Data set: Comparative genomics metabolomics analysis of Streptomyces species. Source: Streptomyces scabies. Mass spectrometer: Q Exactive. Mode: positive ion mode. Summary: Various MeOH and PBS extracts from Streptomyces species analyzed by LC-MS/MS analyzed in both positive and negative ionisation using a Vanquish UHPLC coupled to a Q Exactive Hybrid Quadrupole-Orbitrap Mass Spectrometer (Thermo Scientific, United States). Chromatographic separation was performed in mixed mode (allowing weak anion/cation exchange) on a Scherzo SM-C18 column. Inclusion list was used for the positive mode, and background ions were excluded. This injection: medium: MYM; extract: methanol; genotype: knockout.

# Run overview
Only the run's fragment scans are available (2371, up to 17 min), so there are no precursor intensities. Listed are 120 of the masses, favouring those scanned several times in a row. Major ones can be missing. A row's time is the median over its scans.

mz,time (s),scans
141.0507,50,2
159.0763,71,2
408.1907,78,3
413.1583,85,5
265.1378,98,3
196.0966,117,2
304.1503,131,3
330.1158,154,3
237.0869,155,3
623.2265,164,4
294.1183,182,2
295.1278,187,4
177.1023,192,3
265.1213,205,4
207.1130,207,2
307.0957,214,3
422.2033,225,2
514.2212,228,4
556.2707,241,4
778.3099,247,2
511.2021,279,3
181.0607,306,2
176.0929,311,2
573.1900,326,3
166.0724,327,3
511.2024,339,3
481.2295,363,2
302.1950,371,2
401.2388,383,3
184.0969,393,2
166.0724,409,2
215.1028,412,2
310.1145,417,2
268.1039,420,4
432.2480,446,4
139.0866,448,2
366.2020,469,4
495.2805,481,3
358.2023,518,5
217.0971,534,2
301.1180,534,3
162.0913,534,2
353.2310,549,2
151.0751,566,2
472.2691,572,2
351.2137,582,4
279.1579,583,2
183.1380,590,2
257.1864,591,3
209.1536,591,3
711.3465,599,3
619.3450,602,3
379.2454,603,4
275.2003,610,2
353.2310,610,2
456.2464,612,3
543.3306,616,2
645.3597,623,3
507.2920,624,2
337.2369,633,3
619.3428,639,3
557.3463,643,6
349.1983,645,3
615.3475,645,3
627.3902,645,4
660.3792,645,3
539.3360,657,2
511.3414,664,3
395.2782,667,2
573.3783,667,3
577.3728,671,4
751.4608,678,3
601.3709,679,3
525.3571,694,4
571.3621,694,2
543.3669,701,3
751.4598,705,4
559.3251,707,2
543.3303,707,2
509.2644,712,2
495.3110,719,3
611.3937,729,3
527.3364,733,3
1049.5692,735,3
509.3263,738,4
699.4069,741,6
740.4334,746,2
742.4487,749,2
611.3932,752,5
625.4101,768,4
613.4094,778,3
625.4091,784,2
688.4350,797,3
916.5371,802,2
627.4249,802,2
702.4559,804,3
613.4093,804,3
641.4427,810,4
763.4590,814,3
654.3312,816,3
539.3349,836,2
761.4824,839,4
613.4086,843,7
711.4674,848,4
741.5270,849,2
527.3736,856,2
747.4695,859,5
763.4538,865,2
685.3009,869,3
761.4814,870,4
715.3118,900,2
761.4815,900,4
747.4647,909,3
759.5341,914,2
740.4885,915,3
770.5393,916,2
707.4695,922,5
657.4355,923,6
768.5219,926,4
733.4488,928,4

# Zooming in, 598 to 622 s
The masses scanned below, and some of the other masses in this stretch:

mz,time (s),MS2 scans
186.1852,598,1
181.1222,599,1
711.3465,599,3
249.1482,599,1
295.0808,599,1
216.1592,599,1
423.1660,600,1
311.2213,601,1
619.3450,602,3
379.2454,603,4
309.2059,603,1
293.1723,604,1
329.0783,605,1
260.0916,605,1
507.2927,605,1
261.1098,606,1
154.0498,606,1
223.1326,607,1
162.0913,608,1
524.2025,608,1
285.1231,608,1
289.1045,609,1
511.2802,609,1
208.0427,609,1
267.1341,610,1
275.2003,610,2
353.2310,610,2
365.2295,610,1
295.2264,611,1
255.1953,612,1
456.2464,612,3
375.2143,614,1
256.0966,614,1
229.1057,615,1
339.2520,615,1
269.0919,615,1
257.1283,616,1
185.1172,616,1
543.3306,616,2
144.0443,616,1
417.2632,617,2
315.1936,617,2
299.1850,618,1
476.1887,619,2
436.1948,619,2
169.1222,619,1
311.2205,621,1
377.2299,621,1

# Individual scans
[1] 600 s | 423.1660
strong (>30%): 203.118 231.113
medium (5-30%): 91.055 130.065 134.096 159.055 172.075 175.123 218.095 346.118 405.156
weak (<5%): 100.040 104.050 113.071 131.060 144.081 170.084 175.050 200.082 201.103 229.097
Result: C22H23N4O5+; most likely C22H22N4O5 as [M+H]+. No structure assigned. (p = 1.00). Likely class: Carboxylic acids and derivatives.
Fragment ions: 91.055 C7H7+ | 113.071 C5H9N2O+ | 130.065 C9H8N+ | 131.060 C8H7N2+ | 134.096 C9H12N+ | 159.055 C9H7N2O+ | 172.075 C11H10NO+ | 175.050 C9H7N2O2+ | 175.123 C11H15N2+ | 203.118 C12H15N2O+ | 231.113 C13H15N2O2+ loss of C9H8N2O3 | 346.118 C20H16N3O3+ loss of C2H7NO2 | 405.156 C22H21N4O4+ loss of H2O
Possible structures for C22H22N4O5 [M+H]+ (probability): Thaxtomin B, CN1C(=O)C(O)(Cc2ccccc2)N(C)C(=O)C1Cc1c[nH]c2cccc([N+](=O)[O-])c12 (0.14) | something else (0.86)

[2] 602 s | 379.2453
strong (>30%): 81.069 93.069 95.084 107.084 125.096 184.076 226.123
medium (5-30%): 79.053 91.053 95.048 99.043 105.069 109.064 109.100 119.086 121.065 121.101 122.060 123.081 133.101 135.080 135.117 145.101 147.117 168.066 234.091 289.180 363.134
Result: Fragments with one fitting formula: 168.066 C8H10NO3+, 147.117 C11H15+, 145.101 C11H13+, 135.117 C10H15+, 135.080 C9H11O+, 133.101 C10H13+, 125.096 C8H13O+, 123.081 C8H11O+, 122.060 C7H8NO+, 121.101 C9H13+, 121.065 C8H9O+, 119.086 C9H11+. No formula scored well. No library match.

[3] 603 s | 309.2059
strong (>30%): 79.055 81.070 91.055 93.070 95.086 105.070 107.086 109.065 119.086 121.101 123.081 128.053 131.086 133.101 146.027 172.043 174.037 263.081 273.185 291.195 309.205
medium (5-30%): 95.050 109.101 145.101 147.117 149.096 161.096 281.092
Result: Composition C18H29O4+; not identified further. (p = 0.99).
Fragment ions: 79.055 C6H7+ | 81.070 C6H9+ | 91.055 C7H7+ | 93.070 C7H9+ | 95.050 C6H7O+ | 95.086 C7H11+ | 105.070 C8H9+ | 107.086 C8H11+ | 109.065 C7H9O+ | 109.101 C8H13+ | 119.086 C9H11+ loss of C9H18O4 | 121.101 C9H13+ loss of C9H16O4 | 123.081 C8H11O+ loss of C10H18O3 | 131.086 C10H11+ loss of C8H18O4 | 133.101 C10H13+ loss of C8H16O4 | 145.101 C11H13+ loss of C7H16O4 | 147.117 C11H15+ loss of C7H14O4 | 149.096 C10H13O+ loss of C8H16O3 | 161.096 C11H13O+ loss of C7H16O3 | 273.185 C18H25O2+ loss of 2 H2O | 309.205 C18H29O4+ (precursor)

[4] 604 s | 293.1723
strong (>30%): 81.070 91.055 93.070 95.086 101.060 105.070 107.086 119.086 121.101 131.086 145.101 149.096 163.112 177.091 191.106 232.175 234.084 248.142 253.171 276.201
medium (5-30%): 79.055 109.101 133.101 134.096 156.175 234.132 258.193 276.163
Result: Fragments with one fitting formula: 156.175 C10H22N+, 134.096 C9H12N+, 121.101 C9H13+, 109.101 C8H13+, 107.086 C8H11+, 101.060 C5H9O2+, 95.086 C7H11+, 93.070 C7H9+, 91.055 C7H7+, 81.070 C6H9+, 79.055 C6H7+. Often a marker: 91.055 (benzyl or tropylium); isomers are possible. No formula scored well. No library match.

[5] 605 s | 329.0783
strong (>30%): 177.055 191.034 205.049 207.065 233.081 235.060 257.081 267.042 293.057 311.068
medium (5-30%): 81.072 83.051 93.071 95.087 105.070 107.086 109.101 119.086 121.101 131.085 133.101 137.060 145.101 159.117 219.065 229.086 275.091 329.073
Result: Tentatively Peyroisocoumarin A, COc1cc(O)c2c(=O)oc(CC(O)C(Cl)C(C)O)cc2c1 or a related isomer (C15H17ClO6, [M+H]+). (p = 0.52). Likely class: Isocoumarins and derivatives.
Fragment ions: 105.070 C8H9+ | 107.086 C8H11+ | 109.101 C8H13+ | 119.086 C9H11+ | 121.101 C9H13+ | 131.085 C10H11+ loss of C5H7ClO6 | 133.101 C10H13+ loss of C5H5ClO6 | 137.060 C8H9O2+ loss of C7H9ClO4 | 145.101 C11H13+ loss of C4H5ClO6 | 159.117 C12H15+ loss of C3H3ClO6 | 177.055 C10H9O3+ loss of C5H9ClO3 | 191.034 C10H7O4+ loss of C5H11ClO2 | 205.049 C11H9O4+ loss of C4H9ClO2 | 207.065 C11H11O4+ loss of C4H7ClO2 | 219.065 C12H11O4+ loss of C3H7ClO2 | 229.086 C14H13O3+ | 233.081 C13H13O4+ loss of C2H5ClO2 | 235.060 C12H11O5+ loss of C3H7ClO | 257.081 C15H13O4+ | 267.042 C13H12ClO4+ loss of C2H6O2 | 275.091 C15H15O5+ | 293.057 C15H14ClO4+ loss of 2 H2O | 311.068 C15H16ClO5+ loss of H2O
Possible structures for C15H17ClO6 [M+H]+ (probability): Peyroisocoumarin A, COc1cc(O)c2c(=O)oc(CC(O)C(Cl)C(C)O)cc2c1 (0.32) | COc1cc(O)c2c(=O)oc(CC(O)CC(O)CCl)cc2c1 (in silico) (0.03) | something else (0.65)

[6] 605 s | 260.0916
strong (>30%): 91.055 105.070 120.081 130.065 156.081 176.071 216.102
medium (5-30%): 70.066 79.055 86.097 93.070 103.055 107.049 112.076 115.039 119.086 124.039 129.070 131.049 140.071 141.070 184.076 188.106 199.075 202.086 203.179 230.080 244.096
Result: C14H14NO4+; most likely C14H13NO4 as [M+H]+. No structure assigned. (p = 0.72).
Fragment ions: 70.066 C4H8N+ loss of C10H6O4 | 79.055 C6H7+ loss of C8H7NO4 | 91.055 C7H7+ loss of C7H7NO4 | 93.070 C7H9+ loss of C7H5NO4 | 103.055 C8H7+ loss of C6H7NO4 | 105.070 C8H9+ loss of C6H5NO4 | 107.049 C7H7O+ loss of C7H7NO3 | 112.076 C6H10NO+ loss of C8H4O3 | 115.039 C5H7O3+ loss of C9H7NO | 119.086 C9H11+ loss of C5H3NO4 | 120.081 C8H10N+ loss of C6H4O4 | 124.039 C6H6NO2+ loss of C8H8O2 | 129.070 C10H9+ loss of C4H5NO4 | 130.065 C9H8N+ loss of C5H6O4 | 131.049 C9H7O+ loss of C5H7NO3 | 140.071 C7H10NO2+ loss of C7H4O2 | 141.070 C11H9+ loss of C3H5NO4 | 156.081 C11H10N+ loss of C3H4O4 | 176.071 C10H10NO2+ loss of C4H4O2 | 184.076 C12H10NO+ loss of C2H4O3 | 188.106 C12H14NO+ loss of C2O3 | 199.075 C13H11O2+ loss of CH3NO2 | 202.086 C12H12NO2+ loss of C2H2O2 | 216.102 C13H14NO2+ loss of CO2

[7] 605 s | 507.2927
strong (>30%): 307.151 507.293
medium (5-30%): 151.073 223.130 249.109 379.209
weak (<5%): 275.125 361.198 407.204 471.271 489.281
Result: C26H44NaO8+; most likely C26H44O8 as [M+Na]+. No structure assigned. (p = 0.98).
Fragment ions: 151.073 C7H12NaO2+ | 223.130 C11H20NaO3+ | 249.109 C12H18NaO4+ | 307.151 C15H24NaO5+ | 379.209 C19H32NaO6+ loss of C7H12O2 | 489.281 C26H42NaO7+ loss of H2O | 507.293 C26H44NaO8+ (precursor)

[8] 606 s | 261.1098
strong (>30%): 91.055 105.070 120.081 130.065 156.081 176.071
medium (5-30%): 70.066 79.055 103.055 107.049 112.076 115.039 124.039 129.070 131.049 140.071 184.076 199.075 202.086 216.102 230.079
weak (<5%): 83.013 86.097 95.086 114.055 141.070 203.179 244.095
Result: Fragments with one fitting formula: 156.081 C11H10N+, 140.071 C7H10NO2+, 130.065 C9H8N+, 124.039 C6H6NO2+, 120.081 C8H10N+, 115.039 C5H7O3+, 112.076 C6H10NO+, 107.049 C7H7O+, 105.070 C8H9+, 103.055 C8H7+, 91.055 C7H7+, 79.055 C6H7+, 70.066 C4H8N+. Often a marker: 130.065 (indole methylene), 120.081 (phenylalanine immonium), 91.055 (benzyl or tropylium); isomers are possible. No formula scored well. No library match.

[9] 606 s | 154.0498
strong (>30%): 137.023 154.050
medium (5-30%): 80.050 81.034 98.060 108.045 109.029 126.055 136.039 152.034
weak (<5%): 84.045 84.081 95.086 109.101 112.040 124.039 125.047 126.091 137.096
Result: Composition C7H8NO3+; not identified further. (p = 1.00).
Fragment ions: 80.050 C5H6N+ loss of C2H2O3 | 81.034 C5H5O+ loss of C2H3NO2 | 98.060 C5H8NO+ loss of C2O2 | 108.045 C6H6NO+ loss of CH2O2 | 109.029 C6H5O2+ loss of CH3NO | 126.055 C6H8NO2+ loss of CO | 136.039 C7H6NO2+ loss of H2O | 137.023 C7H5O3+ loss of NH3 | 154.050 C7H8NO3+ (precursor)

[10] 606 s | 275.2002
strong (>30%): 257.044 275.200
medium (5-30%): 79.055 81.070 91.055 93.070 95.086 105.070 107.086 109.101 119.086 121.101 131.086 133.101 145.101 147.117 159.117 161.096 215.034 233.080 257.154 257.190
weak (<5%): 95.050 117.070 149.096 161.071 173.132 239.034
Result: Composition C18H27O2+; not identified further.

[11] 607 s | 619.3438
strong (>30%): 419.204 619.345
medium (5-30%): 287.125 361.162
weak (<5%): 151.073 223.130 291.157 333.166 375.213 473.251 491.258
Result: C32H52NaO10+; most likely C32H52O10 as [M+Na]+. No structure assigned. (p = 0.90).
Fragment ions: 151.073 C7H12NaO2+ | 287.125 C15H20NaO4+ | 361.162 C18H26NaO6+ | 419.204 C21H32NaO7+ | 473.251 C25H38NaO7+ loss of C7H14O3 | 619.345 C32H52NaO10+ (precursor)

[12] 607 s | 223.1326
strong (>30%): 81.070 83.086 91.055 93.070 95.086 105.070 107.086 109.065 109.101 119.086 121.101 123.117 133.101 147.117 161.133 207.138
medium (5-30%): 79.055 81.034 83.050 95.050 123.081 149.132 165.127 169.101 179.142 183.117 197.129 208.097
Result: Losses from the precursor: 3 H2O to 169.101, C2H2O3 to 149.132. Fragments with one fitting formula: 161.133 C12H17+, 149.132 C11H17+, 147.117 C11H15+, 133.101 C10H13+, 123.117 C9H15+, 123.081 C8H11O+, 121.101 C9H13+, 119.086 C9H11+, 109.101 C8H13+, 109.065 C7H9O+, 107.086 C8H11+, 105.070 C8H9+, 95.086 C7H11+, 95.050 C6H7O+, 93.070 C7H9+, 91.055 C7H7+, 83.086 C6H11+, 83.050 C5H7O+, 81.070 C6H9+, 81.034 C5H5O+, 79.055 C6H7+. Often a marker: 91.055 (benzyl or tropylium); isomers are possible. No formula scored well. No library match.

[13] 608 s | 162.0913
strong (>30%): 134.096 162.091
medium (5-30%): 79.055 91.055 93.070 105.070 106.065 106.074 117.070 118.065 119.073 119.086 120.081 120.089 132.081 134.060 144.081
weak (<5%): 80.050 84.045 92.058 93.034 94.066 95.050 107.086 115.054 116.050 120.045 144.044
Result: Composition C10H12NO+; not identified further. (p = 0.98).
Fragment ions: 79.055 C6H7+ loss of C4H5NO | 80.050 C5H6N+ loss of C5H6O | 91.055 C7H7+ loss of C3H5NO | 93.034 C6H5O+ loss of C4H7N | 93.070 C7H9+ loss of C3H3NO | 94.066 C6H8N+ loss of C4H4O | 95.050 C6H7O+ loss of C4H5N | 105.070 C8H9+ loss of C2H3NO | 106.065 C7H8N+ loss of C3H4O | 107.086 C8H11+ loss of C2HNO | 115.054 C9H7+ loss of CH5NO | 117.070 C9H9+ loss of CH3NO | 118.065 C8H8N+ loss of C2H4O | 119.073 C8H9N+• | 119.086 C9H11+ loss of HNCO | 120.081 C8H10N+ loss of C2H2O | 132.081 C9H10N+ loss of CH2O | 134.060 C8H8NO+ loss of C2H4 | 134.096 C9H12N+ loss of CO | 144.081 C10H10N+ loss of H2O | 162.091 C10H12NO+ (precursor)

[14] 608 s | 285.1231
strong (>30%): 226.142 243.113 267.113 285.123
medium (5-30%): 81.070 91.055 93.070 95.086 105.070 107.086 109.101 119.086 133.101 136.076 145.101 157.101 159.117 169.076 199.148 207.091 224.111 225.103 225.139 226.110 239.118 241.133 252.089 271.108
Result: C16H17N2O3+; most likely C16H16N2O3 as [M+H]+. No structure assigned. (p = 0.83).
Fragment ions: 81.070 C6H9+ | 91.055 C7H7+ loss of C9H10N2O3 | 93.070 C7H9+ loss of C9H8N2O3 | 95.086 C7H11+ loss of C9H6N2O3 | 105.070 C8H9+ loss of C8H8N2O3 | 107.086 C8H11+ loss of C8H6N2O3 | 109.101 C8H13+ loss of C8H4N2O3 | 119.086 C9H11+ loss of C7H6N2O3 | 133.101 C10H13+ loss of C6H4N2O3 | 136.076 C8H10NO+ loss of C8H7NO2 | 145.101 C11H13+ loss of C5H4N2O3 | 157.101 C12H13+ loss of C4H4N2O3 | 159.117 C12H15+ loss of C4H2N2O3 | 169.076 C11H9N2+ loss of C5H8O3 | 207.091 C14H11N2+ loss of C2H6O3 | 225.103 C14H13N2O+ loss of C2H4O2 | 226.110 C14H14N2O+• | 239.118 C15H15N2O+ loss of CH2O2 | 241.133 C15H17N2O+ loss of CO2 | 243.113 C14H15N2O2+ loss of C2H2O | 252.089 C15H12N2O2+• | 267.113 C16H15N2O2+ loss of H2O | 271.108 C15H15N2O3+ loss of CH2 | 285.123 C16H17N2O3+ (precursor)

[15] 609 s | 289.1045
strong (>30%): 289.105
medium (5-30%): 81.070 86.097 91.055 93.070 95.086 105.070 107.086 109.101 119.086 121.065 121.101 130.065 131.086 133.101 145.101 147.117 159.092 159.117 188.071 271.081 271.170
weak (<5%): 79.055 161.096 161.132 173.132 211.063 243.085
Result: Fragments with one fitting formula: 161.132 C12H17+, 159.117 C12H15+, 159.092 C10H11N2+, 147.117 C11H15+, 145.101 C11H13+, 133.101 C10H13+, 131.086 C10H11+, 130.065 C9H8N+, 121.101 C9H13+, 121.065 C8H9O+, 119.086 C9H11+, 109.101 C8H13+, 107.086 C8H11+, 105.070 C8H9+, 95.086 C7H11+, 93.070 C7H9+, 91.055 C7H7+, 86.097 C5H12N+, 81.070 C6H9+, 79.055 C6H7+. Often a marker: 159.092 (tryptophan immonium), 130.065 (indole methylene), 91.055 (benzyl or tropylium); isomers are possible. Ranked ion formulas (unconfirmed): C12H13N6O3+, score 0.41. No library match.

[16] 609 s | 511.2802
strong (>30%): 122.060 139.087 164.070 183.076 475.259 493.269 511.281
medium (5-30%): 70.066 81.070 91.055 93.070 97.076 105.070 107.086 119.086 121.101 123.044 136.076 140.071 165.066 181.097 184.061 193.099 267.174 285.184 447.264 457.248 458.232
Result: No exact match. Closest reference: a known compound, CC(=O)C1C(C)CC2C1C=CC1C3CC=CC(=O)NCCCc4[nH]c(O)c(c4O)C(=O)C=CC3CC12 ([M+H]+ 493.2697), shifted by +18.0106 (+H2O). Ion formula C29H39N2O6+. Suggests water added: a hydrated form, or a less dehydrated ion of the same compound. Treat the relationship as a lead only.
Fragment ions: 70.066 C4H8N+ | 91.055 C7H7+ | 93.070 C7H9+ | 97.076 C5H9N2+ | 105.070 C8H9+ | 107.086 C8H11+ | 119.086 C9H11+ | 121.101 C9H13+ | 122.060 C7H8NO+ | 123.044 C7H7O2+ | 139.087 C7H11N2O+ | 140.071 C7H10NO2+ | 164.070 C9H10NO2+ | 165.066 C8H9N2O2+ | 181.097 C9H13N2O2+ | 183.076 C8H11N2O3+ | 184.061 C8H10NO4+ | 267.174 C19H23O+ | 447.264 C28H35N2O3+ loss of CH2O2 + H2O | 457.248 C29H33N2O3+ loss of 3 H2O | 458.232 C29H32NO4+ loss of 2 H2O + NH3 | 475.259 C29H35N2O4+ loss of 2 H2O | 493.269 C29H37N2O5+ loss of H2O | 511.281 C29H39N2O6+ (precursor)

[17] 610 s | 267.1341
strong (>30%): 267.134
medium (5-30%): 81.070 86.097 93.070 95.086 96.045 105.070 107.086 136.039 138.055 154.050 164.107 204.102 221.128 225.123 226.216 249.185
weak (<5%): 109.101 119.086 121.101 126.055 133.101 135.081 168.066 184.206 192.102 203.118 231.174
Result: Ion formula probably C13H19N2O4+. (p = 0.63).
Fragment ions: 81.070 C6H9+ loss of C7H10N2O4 | 86.097 C5H12N+ loss of C8H7NO4 | 93.070 C7H9+ loss of C6H10N2O4 | 95.086 C7H11+ loss of C6H8N2O4 | 96.045 C5H6NO+ loss of C8H13NO3 | 105.070 C8H9+ loss of C5H10N2O4 | 107.086 C8H11+ loss of C5H8N2O4 | 109.101 C8H13+ loss of C5H6N2O4 | 119.086 C9H11+ loss of C4H8N2O4 | 121.101 C9H13+ loss of C4H6N2O4 | 126.055 C6H8NO2+ loss of C7H11NO2 | 133.101 C10H13+ loss of C3H6N2O4 | 135.081 C9H11O+ loss of C4H8N2O3 | 136.039 C7H6NO2+ loss of C6H13NO2 | 138.055 C7H8NO2+ loss of C6H11NO2 | 154.050 C7H8NO3+ loss of C6H11NO | 164.107 C10H14NO+ loss of C3H5NO3 | 168.066 C8H10NO3+ loss of C5H9NO | 192.102 C11H14NO2+ loss of C2H5NO2 | 203.118 C12H15N2O+ loss of CH2O2 + H2O | 204.102 C12H14NO2+ loss of CH5NO2 | 221.128 C12H17N2O2+ loss of CH2O2 | 225.123 C11H17N2O3+ loss of C2H2O | 267.134 C13H19N2O4+ (precursor)

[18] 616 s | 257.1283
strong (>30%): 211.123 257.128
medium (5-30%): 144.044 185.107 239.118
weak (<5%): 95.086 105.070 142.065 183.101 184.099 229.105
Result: Composition C15H17N2O2+; not identified further. (p = 1.00).
Fragment ions: 144.044 C9H6NO+ loss of C6H11NO | 185.107 C12H13N2+ loss of C3H4O2 | 211.123 C14H15N2+ loss of CH2O2 | 239.118 C15H15N2O+ loss of H2O | 257.128 C15H17N2O2+ (precursor)

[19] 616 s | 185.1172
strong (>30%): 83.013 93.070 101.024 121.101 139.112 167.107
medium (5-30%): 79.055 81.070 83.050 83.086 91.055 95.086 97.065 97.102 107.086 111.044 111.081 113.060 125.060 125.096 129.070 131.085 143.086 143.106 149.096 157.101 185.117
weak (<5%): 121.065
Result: C10H17O3+; most likely C10H16O3 as [M+H]+. No structure assigned. (p = 0.79).
Fragment ions: 79.055 C6H7+ loss of C4H10O3 | 81.070 C6H9+ loss of C4H8O3 | 83.013 C4H3O2+ loss of C6H14O | 83.050 C5H7O+ loss of C5H10O2 | 83.086 C6H11+ loss of C4H6O3 | 91.055 C7H7+ | 93.070 C7H9+ loss of C3H8O3 | 95.086 C7H11+ loss of C3H6O3 | 97.065 C6H9O+ loss of C4H8O2 | 97.102 C7H13+ loss of C3H4O3 | 101.024 C4H5O3+ loss of C6H12 | 107.086 C8H11+ loss of C2H6O3 | 111.044 C6H7O2+ loss of C4H10O | 111.081 C7H11O+ loss of C3H6O2 | 113.060 C6H9O2+ loss of C4H8O | 121.065 C8H9O+ | 121.101 C9H13+ loss of CH2O2 + H2O | 125.060 C7H9O2+ loss of C3H8O | 125.096 C8H13O+ loss of C2H4O2 | 131.085 C10H11+ loss of 3 H2O | 139.112 C9H15O+ loss of CH2O2 | 143.106 C8H15O2+ loss of C2H2O | 149.096 C10H13O+ loss of 2 H2O | 167.107 C10H15O2+ loss of H2O | 185.117 C10H17O3+ (precursor)

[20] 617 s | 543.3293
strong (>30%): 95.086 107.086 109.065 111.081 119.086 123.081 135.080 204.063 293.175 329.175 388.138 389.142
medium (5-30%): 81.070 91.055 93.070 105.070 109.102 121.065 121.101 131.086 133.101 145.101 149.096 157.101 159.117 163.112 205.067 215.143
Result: Fragments with one fitting formula: 163.112 C11H15O+, 159.117 C12H15+, 157.101 C12H13+, 149.096 C10H13O+, 145.101 C11H13+, 135.080 C9H11O+, 133.101 C10H13+, 131.086 C10H11+, 123.081 C8H11O+, 121.101 C9H13+, 121.065 C8H9O+, 119.086 C9H11+, 111.081 C7H11O+, 109.102 C8H13+, 109.065 C7H9O+, 107.086 C8H11+, 105.070 C8H9+, 95.086 C7H11+, 93.070 C7H9+, 91.055 C7H7+, 81.070 C6H9+. Often a marker: 91.055 (benzyl or tropylium); isomers are possible. No formula scored well. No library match.

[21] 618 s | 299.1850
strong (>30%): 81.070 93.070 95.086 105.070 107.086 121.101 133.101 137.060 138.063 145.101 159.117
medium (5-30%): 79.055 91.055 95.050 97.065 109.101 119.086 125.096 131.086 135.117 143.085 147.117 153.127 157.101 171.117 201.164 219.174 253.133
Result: Composition C16H27O5+; not identified further. (p = 0.99).
Fragment ions: 79.055 C6H7+ | 81.070 C6H9+ | 91.055 C7H7+ | 93.070 C7H9+ | 95.050 C6H7O+ | 95.086 C7H11+ | 97.065 C6H9O+ | 105.070 C8H9+ loss of C8H18O5 | 107.086 C8H11+ loss of C8H16O5 | 109.101 C8H13+ loss of C8H14O5 | 119.086 C9H11+ loss of C7H16O5 | 121.101 C9H13+ loss of C7H14O5 | 125.096 C8H13O+ loss of C8H14O4 | 131.086 C10H11+ | 133.101 C10H13+ loss of C6H14O5 | 135.117 C10H15+ loss of C6H12O5 | 137.060 C8H9O2+ loss of C8H18O3 | 143.085 C11H11+ | 145.101 C11H13+ | 147.117 C11H15+ loss of C5H12O5 | 153.127 C10H17O+ loss of C6H10O4 | 157.101 C12H13+ | 159.117 C12H15+ | 171.117 C13H15+ | 201.164 C15H21+ | 219.174 C15H23O+ loss of CH4O4

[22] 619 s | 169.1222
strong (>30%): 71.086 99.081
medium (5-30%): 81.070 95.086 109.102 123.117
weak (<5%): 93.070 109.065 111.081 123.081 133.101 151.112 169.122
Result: C10H17O2+; most likely C10H16O2 as [M+H]+. No structure assigned. (p = 0.84).
Fragment ions: 71.086 C5H11+ loss of C5H6O2 | 81.070 C6H9+ loss of C4H8O2 | 95.086 C7H11+ loss of C3H6O2 | 99.081 C6H11O+ loss of C4H6O | 109.102 C8H13+ loss of C2H4O2 | 123.117 C9H15+ loss of CH2O2 | 169.122 C10H17O2+ (precursor)

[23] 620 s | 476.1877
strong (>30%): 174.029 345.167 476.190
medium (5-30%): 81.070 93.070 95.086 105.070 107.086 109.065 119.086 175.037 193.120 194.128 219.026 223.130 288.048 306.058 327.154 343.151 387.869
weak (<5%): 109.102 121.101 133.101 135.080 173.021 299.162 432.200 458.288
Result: C22H31NNaO9+; most likely C22H31NO9 as [M+Na]+. No structure assigned. (p = 0.92).
Fragment ions: 81.070 C6H9+ | 93.070 C7H9+ | 95.086 C7H11+ | 105.070 C8H9+ | 107.086 C8H11+ | 109.065 C7H9O+ | 109.102 C8H13+ | 119.086 C9H11+ | 121.101 C9H13+ | 135.080 C9H11O+ | 173.021 C8H6NaO3+ | 174.029 C8H7NaO3+• | 175.037 C8H8NaO3+ | 193.120 C10H18NaO2+ | 219.026 C9H8NaO5+ | 223.130 C11H20NaO3+ | 288.048 C12H11NNaO6+ loss of C10H20O3 | 306.058 C12H13NNaO7+ loss of C10H18O2 | 343.151 C18H24NaO5+ loss of C4H7NO4 | 345.167 C18H26NaO5+ loss of C4H5NO4 | 432.200 C21H31NNaO7+ loss of CO2 | 476.190 C22H31NNaO9+ (precursor)

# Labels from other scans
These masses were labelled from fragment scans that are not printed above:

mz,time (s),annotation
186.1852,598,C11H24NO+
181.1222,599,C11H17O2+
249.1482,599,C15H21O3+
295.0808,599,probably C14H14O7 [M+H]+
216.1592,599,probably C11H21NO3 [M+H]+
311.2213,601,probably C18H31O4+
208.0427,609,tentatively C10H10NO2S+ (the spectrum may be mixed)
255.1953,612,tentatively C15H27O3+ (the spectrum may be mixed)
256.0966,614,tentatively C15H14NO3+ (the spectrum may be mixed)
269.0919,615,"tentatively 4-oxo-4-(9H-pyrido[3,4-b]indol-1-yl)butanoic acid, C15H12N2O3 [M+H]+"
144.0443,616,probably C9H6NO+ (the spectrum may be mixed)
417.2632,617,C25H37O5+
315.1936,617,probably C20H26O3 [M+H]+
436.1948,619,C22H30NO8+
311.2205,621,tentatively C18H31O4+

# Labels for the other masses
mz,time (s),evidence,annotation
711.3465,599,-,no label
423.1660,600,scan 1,probably C22H22N4O5 [M+H]+
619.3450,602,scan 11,probably C32H52O10 [M+Na]+
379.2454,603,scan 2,no label
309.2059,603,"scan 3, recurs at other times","C18H29O4+ (perhaps background, or a peak's tail)"
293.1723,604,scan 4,no label
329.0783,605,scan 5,"tentatively Peyroisocoumarin A or an isomer, C15H17ClO6 [M+H]+"
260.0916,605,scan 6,probably C14H13NO4 [M+H]+
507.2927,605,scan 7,probably C26H44O8 [M+Na]+
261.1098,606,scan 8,no label
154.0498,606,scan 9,C7H8NO3+
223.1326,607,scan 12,no label
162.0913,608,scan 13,C10H12NO+
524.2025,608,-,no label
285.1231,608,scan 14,probably C16H16N2O3 [M+H]+
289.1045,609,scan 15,no label
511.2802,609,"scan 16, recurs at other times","C29H39N2O6+ (perhaps background, or a peak's tail)"
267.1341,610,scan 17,tentatively C13H19N2O4+
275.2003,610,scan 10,probably C18H27O2+
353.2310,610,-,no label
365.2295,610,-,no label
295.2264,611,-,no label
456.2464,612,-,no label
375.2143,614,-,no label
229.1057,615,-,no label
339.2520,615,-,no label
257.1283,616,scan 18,C15H17N2O2+
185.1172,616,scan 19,probably C10H16O3 [M+H]+
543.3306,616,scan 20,no label
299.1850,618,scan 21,C16H27O5+
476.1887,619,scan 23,probably C22H31NO9 [M+Na]+
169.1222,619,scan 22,probably C10H16O2 [M+H]+
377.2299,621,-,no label